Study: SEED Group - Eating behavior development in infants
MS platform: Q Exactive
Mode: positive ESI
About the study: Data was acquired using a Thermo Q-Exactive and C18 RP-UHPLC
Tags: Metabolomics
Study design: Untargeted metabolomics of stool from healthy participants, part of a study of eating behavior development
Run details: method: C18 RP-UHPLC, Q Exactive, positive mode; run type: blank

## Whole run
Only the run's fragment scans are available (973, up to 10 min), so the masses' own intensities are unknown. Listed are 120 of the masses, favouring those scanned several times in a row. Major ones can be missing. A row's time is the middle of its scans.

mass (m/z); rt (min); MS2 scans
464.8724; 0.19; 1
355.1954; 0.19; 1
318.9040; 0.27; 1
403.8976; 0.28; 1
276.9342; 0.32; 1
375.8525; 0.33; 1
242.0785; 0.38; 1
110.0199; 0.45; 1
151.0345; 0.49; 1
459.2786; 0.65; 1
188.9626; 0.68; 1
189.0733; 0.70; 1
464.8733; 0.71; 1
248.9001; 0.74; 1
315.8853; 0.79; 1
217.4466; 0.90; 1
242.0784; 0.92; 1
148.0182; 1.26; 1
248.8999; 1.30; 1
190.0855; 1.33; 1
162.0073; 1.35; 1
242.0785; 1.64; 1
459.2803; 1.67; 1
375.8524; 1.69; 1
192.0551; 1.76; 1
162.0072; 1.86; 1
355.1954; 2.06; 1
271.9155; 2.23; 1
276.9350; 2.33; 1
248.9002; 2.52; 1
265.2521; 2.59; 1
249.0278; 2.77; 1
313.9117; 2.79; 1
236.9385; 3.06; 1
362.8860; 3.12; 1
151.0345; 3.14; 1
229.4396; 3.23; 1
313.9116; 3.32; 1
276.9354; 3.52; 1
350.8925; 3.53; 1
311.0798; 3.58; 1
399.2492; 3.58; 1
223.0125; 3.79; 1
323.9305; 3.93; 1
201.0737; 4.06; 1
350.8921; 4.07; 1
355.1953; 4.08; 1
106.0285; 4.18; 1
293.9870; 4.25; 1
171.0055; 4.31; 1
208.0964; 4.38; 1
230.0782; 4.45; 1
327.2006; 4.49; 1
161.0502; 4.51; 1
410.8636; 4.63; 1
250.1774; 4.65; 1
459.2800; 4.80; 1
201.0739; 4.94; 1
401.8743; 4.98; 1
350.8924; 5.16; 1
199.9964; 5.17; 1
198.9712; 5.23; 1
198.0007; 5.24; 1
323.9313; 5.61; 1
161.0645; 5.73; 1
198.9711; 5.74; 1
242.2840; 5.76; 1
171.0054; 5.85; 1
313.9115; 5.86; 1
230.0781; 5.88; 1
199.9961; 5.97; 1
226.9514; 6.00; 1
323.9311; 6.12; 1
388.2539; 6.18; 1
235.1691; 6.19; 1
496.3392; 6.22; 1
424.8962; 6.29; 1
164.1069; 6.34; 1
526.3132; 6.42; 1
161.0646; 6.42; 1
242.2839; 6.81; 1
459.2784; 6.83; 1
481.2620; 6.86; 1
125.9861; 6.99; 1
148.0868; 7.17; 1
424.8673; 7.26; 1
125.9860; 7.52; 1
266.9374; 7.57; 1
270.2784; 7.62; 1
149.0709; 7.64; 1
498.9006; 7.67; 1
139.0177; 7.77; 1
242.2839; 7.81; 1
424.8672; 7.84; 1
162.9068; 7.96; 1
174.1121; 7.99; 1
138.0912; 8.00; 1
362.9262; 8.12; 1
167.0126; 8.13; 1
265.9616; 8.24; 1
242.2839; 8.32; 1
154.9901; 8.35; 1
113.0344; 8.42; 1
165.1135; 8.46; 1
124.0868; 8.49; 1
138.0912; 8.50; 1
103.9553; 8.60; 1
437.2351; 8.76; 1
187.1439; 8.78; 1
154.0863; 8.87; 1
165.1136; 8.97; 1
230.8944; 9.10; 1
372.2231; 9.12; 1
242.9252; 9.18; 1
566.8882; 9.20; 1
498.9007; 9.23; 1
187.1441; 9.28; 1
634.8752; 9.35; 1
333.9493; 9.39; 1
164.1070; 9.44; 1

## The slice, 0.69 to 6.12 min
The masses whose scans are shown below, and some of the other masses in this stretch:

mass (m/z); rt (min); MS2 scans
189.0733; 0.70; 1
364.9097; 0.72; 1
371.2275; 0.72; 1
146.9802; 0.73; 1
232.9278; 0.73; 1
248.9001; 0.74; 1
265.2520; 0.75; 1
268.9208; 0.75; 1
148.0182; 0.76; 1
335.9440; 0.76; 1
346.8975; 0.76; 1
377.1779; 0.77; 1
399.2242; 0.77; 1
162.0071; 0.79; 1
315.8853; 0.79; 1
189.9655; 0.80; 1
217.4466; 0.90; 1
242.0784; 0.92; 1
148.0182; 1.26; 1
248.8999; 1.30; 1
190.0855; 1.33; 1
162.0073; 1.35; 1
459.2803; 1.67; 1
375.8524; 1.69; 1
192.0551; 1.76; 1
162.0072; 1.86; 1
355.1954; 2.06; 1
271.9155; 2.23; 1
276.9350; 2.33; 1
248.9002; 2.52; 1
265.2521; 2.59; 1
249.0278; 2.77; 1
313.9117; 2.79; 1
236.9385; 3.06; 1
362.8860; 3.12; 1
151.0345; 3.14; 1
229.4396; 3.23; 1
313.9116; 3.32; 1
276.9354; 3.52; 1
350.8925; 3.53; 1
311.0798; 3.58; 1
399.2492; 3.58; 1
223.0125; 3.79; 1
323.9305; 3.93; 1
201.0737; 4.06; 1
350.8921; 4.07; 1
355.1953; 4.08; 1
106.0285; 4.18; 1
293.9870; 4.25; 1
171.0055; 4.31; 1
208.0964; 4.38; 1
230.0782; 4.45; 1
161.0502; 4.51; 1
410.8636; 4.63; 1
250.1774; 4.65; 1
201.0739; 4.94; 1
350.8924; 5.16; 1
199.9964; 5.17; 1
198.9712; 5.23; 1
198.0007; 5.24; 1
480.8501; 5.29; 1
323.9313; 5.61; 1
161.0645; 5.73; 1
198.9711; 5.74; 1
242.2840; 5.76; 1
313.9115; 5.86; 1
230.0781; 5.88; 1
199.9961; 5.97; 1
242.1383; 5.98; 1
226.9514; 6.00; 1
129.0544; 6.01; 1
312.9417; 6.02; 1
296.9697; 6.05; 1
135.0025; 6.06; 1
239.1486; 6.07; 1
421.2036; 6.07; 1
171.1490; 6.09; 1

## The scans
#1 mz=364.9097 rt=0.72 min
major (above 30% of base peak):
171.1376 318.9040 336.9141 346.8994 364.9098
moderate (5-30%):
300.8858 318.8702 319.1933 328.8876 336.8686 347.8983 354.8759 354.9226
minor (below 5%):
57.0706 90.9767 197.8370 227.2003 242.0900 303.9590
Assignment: Reads as inorganic or metal-containing ion.

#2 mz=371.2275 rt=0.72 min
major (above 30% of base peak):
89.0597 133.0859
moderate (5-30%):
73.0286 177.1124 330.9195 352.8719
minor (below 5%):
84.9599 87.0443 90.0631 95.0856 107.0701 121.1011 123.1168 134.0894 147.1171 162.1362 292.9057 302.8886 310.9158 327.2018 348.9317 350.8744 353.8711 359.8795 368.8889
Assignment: [M+H]+ of C16H34O9, probably Octaethylene glycol, OCCOCCOCCOCCOCCOCCOCCOCCO. Likely class: Organooxygen compounds.
Chance of each structure for C16H34O9 [M+H]+: Octaethylene glycol, OCCOCCOCCOCCOCCOCCOCCOCCO 0.90; not listed 0.10

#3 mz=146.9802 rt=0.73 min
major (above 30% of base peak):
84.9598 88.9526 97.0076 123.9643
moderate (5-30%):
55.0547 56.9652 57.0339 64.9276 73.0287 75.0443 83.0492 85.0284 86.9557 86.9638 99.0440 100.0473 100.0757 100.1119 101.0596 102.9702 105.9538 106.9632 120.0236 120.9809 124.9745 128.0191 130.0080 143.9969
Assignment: Formula: undetermined. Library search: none.

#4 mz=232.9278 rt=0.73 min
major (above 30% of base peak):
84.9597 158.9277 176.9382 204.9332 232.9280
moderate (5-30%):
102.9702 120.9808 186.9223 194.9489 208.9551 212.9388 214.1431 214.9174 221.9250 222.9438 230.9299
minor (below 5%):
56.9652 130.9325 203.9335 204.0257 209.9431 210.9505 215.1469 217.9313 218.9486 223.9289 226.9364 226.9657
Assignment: Reads as inorganic or metal-containing ion.

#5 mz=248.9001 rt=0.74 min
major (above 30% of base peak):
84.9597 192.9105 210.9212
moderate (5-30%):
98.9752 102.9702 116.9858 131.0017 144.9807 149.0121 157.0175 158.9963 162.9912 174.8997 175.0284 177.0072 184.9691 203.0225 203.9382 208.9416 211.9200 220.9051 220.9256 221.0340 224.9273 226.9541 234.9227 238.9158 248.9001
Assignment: Reads as inorganic or metal-containing ion.

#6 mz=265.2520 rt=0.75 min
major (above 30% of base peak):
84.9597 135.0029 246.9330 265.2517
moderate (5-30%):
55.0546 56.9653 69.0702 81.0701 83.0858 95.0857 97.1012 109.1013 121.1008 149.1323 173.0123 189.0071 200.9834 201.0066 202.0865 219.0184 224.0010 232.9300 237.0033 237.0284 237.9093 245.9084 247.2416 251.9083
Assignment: Losses from the precursor: H2O to 247.2416. Ion formula C18H33O+; adduct and structure open. A better scan would help confirm this. Much of the strong signal is not assigned to this ion.

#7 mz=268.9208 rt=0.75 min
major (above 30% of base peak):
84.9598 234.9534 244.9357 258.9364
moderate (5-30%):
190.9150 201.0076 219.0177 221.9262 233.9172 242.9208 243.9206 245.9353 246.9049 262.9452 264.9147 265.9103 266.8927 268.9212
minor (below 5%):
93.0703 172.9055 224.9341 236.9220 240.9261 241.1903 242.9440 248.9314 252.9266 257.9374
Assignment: Reads as inorganic or metal-containing ion.

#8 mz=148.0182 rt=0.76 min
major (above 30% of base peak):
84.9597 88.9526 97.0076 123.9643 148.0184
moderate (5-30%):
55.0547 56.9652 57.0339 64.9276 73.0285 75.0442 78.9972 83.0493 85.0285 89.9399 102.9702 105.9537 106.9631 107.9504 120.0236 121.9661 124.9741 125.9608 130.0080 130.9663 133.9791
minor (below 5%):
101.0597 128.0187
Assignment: Losses from the precursor: H2O to 130.0080, CO to 120.0236. Fragments with one fitting formula: 85.0285 C4H5O2+, 83.0493 C5H7O+, 75.0442 C3H7O2+, 73.0285 C3H5O2+, 57.0339 C3H5O+. Formula: undetermined. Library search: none.

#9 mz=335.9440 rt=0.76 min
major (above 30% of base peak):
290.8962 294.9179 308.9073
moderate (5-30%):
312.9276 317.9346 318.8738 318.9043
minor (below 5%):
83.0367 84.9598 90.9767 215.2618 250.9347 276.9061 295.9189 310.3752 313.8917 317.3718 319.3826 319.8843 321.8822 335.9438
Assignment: Reads as inorganic or metal-containing ion.

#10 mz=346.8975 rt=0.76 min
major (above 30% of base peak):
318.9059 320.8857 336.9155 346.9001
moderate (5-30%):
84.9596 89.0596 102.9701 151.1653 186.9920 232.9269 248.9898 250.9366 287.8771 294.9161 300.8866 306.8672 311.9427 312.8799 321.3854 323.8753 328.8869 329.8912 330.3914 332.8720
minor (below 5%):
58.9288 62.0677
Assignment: Reads as inorganic or metal-containing ion.

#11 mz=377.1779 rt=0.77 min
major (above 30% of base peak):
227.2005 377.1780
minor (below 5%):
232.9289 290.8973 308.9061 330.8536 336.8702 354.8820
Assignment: Tentative composition C15H30NaO9+. This ion alone may not settle the call.

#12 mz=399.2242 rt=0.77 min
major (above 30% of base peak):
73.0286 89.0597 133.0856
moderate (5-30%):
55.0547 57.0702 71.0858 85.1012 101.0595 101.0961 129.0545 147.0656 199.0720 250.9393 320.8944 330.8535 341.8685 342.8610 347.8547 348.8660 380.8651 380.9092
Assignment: Tentative composition C17H35O10+.
Chance of each structure for C17H34O10 [M+H]+: O=C(O)CCOCCOCCOCCOCCOCCOCCOCCO 0.36; not listed 0.64

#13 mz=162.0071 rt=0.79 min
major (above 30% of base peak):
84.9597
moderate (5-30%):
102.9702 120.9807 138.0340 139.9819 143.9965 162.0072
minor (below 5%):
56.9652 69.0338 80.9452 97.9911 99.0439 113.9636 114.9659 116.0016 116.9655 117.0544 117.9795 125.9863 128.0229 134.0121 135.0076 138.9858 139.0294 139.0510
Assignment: Reads as metal adduct ion.

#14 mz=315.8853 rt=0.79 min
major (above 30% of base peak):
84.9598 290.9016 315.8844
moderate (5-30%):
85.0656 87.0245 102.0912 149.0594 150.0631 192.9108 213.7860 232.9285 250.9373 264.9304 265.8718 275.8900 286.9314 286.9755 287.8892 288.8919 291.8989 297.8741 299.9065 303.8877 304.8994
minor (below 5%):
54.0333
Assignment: Reads as inorganic or metal-containing ion.

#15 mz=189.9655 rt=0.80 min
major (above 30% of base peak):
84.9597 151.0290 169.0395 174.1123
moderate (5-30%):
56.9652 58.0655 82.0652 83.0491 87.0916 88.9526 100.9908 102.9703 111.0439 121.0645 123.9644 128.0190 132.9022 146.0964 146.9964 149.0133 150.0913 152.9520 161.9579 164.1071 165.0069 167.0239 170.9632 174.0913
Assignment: Reads as inorganic or metal-containing ion. A better scan would help confirm this.

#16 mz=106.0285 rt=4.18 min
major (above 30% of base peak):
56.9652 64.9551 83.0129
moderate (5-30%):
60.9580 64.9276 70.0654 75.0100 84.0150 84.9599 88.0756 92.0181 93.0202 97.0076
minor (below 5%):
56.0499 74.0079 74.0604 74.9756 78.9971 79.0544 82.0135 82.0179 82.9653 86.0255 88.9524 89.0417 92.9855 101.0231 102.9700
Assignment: Formula: undetermined. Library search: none.

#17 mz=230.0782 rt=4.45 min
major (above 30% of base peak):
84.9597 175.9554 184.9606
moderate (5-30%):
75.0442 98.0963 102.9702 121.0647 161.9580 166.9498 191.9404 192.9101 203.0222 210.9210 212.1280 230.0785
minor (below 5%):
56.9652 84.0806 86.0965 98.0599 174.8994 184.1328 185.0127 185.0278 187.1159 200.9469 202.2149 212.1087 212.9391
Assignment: Fragments with one fitting formula: 75.0442 C3H7O2+. Formula: undetermined. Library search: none.

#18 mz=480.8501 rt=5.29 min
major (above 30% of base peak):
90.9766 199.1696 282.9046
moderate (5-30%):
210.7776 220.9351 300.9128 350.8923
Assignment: Reads as inorganic or metal-containing ion.

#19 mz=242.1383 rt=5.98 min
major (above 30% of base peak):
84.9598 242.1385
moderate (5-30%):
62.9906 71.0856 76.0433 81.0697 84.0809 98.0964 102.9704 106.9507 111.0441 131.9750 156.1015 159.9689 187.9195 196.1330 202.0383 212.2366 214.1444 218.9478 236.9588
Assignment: Losses from the precursor: CO to 214.1444, CH2O2 to 196.1330. Tentative composition C12H20NO4+.

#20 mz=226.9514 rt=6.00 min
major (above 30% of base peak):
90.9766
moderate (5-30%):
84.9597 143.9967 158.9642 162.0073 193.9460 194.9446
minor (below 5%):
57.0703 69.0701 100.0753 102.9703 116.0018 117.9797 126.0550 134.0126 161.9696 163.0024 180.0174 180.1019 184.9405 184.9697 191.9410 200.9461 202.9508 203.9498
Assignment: Reads as salt cluster ion.

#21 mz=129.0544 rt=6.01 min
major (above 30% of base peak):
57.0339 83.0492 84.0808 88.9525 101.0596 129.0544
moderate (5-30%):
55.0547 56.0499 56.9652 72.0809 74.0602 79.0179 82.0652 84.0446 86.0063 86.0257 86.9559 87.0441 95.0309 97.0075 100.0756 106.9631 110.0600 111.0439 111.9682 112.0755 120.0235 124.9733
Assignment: Losses from the precursor: H2O to 111.0439, CO to 101.0596, CH2O2 to 83.0492, C2H2O3 to 55.0547. Fragments with one fitting formula: 101.0596 C5H9O2+, 84.0446 C4H6NO+, 83.0492 C5H7O+, 57.0339 C3H5O+, 55.0547 C4H7+. Formula: undetermined. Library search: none.

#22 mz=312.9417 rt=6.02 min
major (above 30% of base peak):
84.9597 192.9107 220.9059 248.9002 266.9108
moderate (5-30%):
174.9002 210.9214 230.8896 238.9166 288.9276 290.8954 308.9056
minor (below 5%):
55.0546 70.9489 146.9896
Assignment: Reads as inorganic or metal-containing ion.

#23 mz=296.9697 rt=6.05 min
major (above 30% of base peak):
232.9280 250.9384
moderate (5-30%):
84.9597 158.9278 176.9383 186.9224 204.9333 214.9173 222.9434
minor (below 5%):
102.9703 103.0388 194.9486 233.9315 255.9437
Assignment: Reads as inorganic or metal-containing ion.

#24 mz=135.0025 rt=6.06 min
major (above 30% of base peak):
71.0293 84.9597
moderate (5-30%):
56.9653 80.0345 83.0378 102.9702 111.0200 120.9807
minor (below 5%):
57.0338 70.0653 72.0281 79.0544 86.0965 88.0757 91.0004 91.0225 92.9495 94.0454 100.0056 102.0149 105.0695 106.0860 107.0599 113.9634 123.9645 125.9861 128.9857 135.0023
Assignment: Reads as inorganic or metal-containing ion. A better scan would help confirm this.

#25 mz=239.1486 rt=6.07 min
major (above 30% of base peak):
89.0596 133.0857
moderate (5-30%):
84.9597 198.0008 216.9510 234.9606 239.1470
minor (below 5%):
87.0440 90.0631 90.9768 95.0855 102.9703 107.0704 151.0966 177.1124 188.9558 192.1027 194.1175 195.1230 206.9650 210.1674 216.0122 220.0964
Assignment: [M+H]+ of C10H22O6, probably pentaethylene glycol, OCCOCCOCCOCCOCCO. Likely class: Organooxygen compounds.
Chance of each structure for C10H22O6 [M+H]+: pentaethylene glycol, OCCOCCOCCOCCOCCO 0.87; not listed 0.13

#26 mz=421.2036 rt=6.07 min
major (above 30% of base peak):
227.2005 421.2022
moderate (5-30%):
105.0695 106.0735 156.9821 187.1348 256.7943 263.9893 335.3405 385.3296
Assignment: Likely formula C17H34O10 ([M+Na]+, ion C17H34NaO10+). This ion alone may not settle the call.

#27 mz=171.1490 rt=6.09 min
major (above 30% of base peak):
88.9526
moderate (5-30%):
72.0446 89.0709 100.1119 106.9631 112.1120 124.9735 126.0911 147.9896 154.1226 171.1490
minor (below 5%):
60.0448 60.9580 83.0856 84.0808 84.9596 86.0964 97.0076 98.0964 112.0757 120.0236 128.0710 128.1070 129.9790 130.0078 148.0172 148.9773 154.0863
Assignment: Tentative composition C9H19N2O+. Much of the strong signal is not assigned to this ion.

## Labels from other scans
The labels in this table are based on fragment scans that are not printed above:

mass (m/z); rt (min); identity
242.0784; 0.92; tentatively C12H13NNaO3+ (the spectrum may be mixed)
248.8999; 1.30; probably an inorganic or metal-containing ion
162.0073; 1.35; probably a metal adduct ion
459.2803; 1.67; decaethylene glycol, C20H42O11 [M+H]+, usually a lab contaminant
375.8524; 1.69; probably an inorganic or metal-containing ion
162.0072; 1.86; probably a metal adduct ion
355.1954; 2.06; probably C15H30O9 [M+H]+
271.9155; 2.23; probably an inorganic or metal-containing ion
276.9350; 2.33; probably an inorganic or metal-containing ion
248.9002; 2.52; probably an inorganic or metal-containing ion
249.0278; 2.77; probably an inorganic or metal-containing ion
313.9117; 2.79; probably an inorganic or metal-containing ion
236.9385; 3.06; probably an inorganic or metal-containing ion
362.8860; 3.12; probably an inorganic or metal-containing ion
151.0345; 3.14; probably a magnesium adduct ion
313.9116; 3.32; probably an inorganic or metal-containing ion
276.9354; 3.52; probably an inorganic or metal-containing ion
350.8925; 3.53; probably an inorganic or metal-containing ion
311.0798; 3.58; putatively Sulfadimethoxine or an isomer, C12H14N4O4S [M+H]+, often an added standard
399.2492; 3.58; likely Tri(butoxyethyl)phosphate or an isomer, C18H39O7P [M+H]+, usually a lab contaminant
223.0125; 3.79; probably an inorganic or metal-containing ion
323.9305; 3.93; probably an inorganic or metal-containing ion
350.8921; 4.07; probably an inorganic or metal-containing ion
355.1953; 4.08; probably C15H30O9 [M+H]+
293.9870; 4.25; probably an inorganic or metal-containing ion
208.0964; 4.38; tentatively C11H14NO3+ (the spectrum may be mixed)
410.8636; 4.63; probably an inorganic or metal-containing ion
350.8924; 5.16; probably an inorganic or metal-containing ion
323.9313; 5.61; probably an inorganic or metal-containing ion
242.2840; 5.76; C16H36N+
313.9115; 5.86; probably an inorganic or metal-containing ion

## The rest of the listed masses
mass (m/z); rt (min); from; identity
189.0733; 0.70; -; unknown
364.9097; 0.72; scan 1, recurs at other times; probably an inorganic or metal-containing ion (perhaps background, or a peak's tail)
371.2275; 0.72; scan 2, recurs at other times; likely Octaethylene glycol, C16H34O9 [M+H]+, usually a lab contaminant (perhaps background, or a peak's tail)
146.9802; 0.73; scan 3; unknown
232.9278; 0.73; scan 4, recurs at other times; probably an inorganic or metal-containing ion (perhaps background, or a peak's tail)
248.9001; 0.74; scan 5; probably an inorganic or metal-containing ion
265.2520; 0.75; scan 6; probably C18H33O+ (the spectrum may be mixed)
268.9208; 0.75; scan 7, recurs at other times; probably an inorganic or metal-containing ion (perhaps background, or a peak's tail)
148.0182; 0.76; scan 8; unknown
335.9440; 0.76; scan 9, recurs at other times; probably an inorganic or metal-containing ion (perhaps background, or a peak's tail)
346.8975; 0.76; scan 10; probably an inorganic or metal-containing ion
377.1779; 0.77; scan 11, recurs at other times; tentatively C15H30NaO9+ (perhaps background, or a peak's tail)
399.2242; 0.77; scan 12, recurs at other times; tentatively C17H35O10+ (perhaps background, or a peak's tail)
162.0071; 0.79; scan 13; probably a metal adduct ion
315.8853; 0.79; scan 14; probably an inorganic or metal-containing ion
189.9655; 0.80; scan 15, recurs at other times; probably an inorganic or metal-containing ion (perhaps background, or a peak's tail)
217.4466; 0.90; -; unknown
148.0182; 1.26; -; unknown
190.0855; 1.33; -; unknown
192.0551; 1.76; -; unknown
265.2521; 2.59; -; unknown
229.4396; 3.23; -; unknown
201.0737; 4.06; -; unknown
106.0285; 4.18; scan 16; unknown
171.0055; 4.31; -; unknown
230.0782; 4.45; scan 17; unknown
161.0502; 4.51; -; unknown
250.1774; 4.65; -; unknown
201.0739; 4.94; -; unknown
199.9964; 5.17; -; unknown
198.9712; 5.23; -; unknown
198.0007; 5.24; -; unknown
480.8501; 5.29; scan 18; probably an inorganic or metal-containing ion
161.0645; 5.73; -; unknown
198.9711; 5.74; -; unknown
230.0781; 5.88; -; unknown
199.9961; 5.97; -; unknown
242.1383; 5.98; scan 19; tentatively C12H20NO4+
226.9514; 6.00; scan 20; probably a salt cluster ion
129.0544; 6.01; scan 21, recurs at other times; unknown (perhaps background, or a peak's tail)
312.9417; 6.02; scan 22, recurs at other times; probably an inorganic or metal-containing ion (perhaps background, or a peak's tail)
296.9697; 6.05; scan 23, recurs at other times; probably an inorganic or metal-containing ion (perhaps background, or a peak's tail)
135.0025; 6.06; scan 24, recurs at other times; probably an inorganic or metal-containing ion (perhaps background, or a peak's tail)
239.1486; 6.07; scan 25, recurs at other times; likely pentaethylene glycol, C10H22O6 [M+H]+, usually a lab contaminant (perhaps background, or a peak's tail)
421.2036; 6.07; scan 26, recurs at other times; probably C17H34O10 [M+Na]+ (perhaps background, or a peak's tail)
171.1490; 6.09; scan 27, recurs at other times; tentatively C9H19N2O+ (the spectrum may be mixed) (perhaps background, or a peak's tail)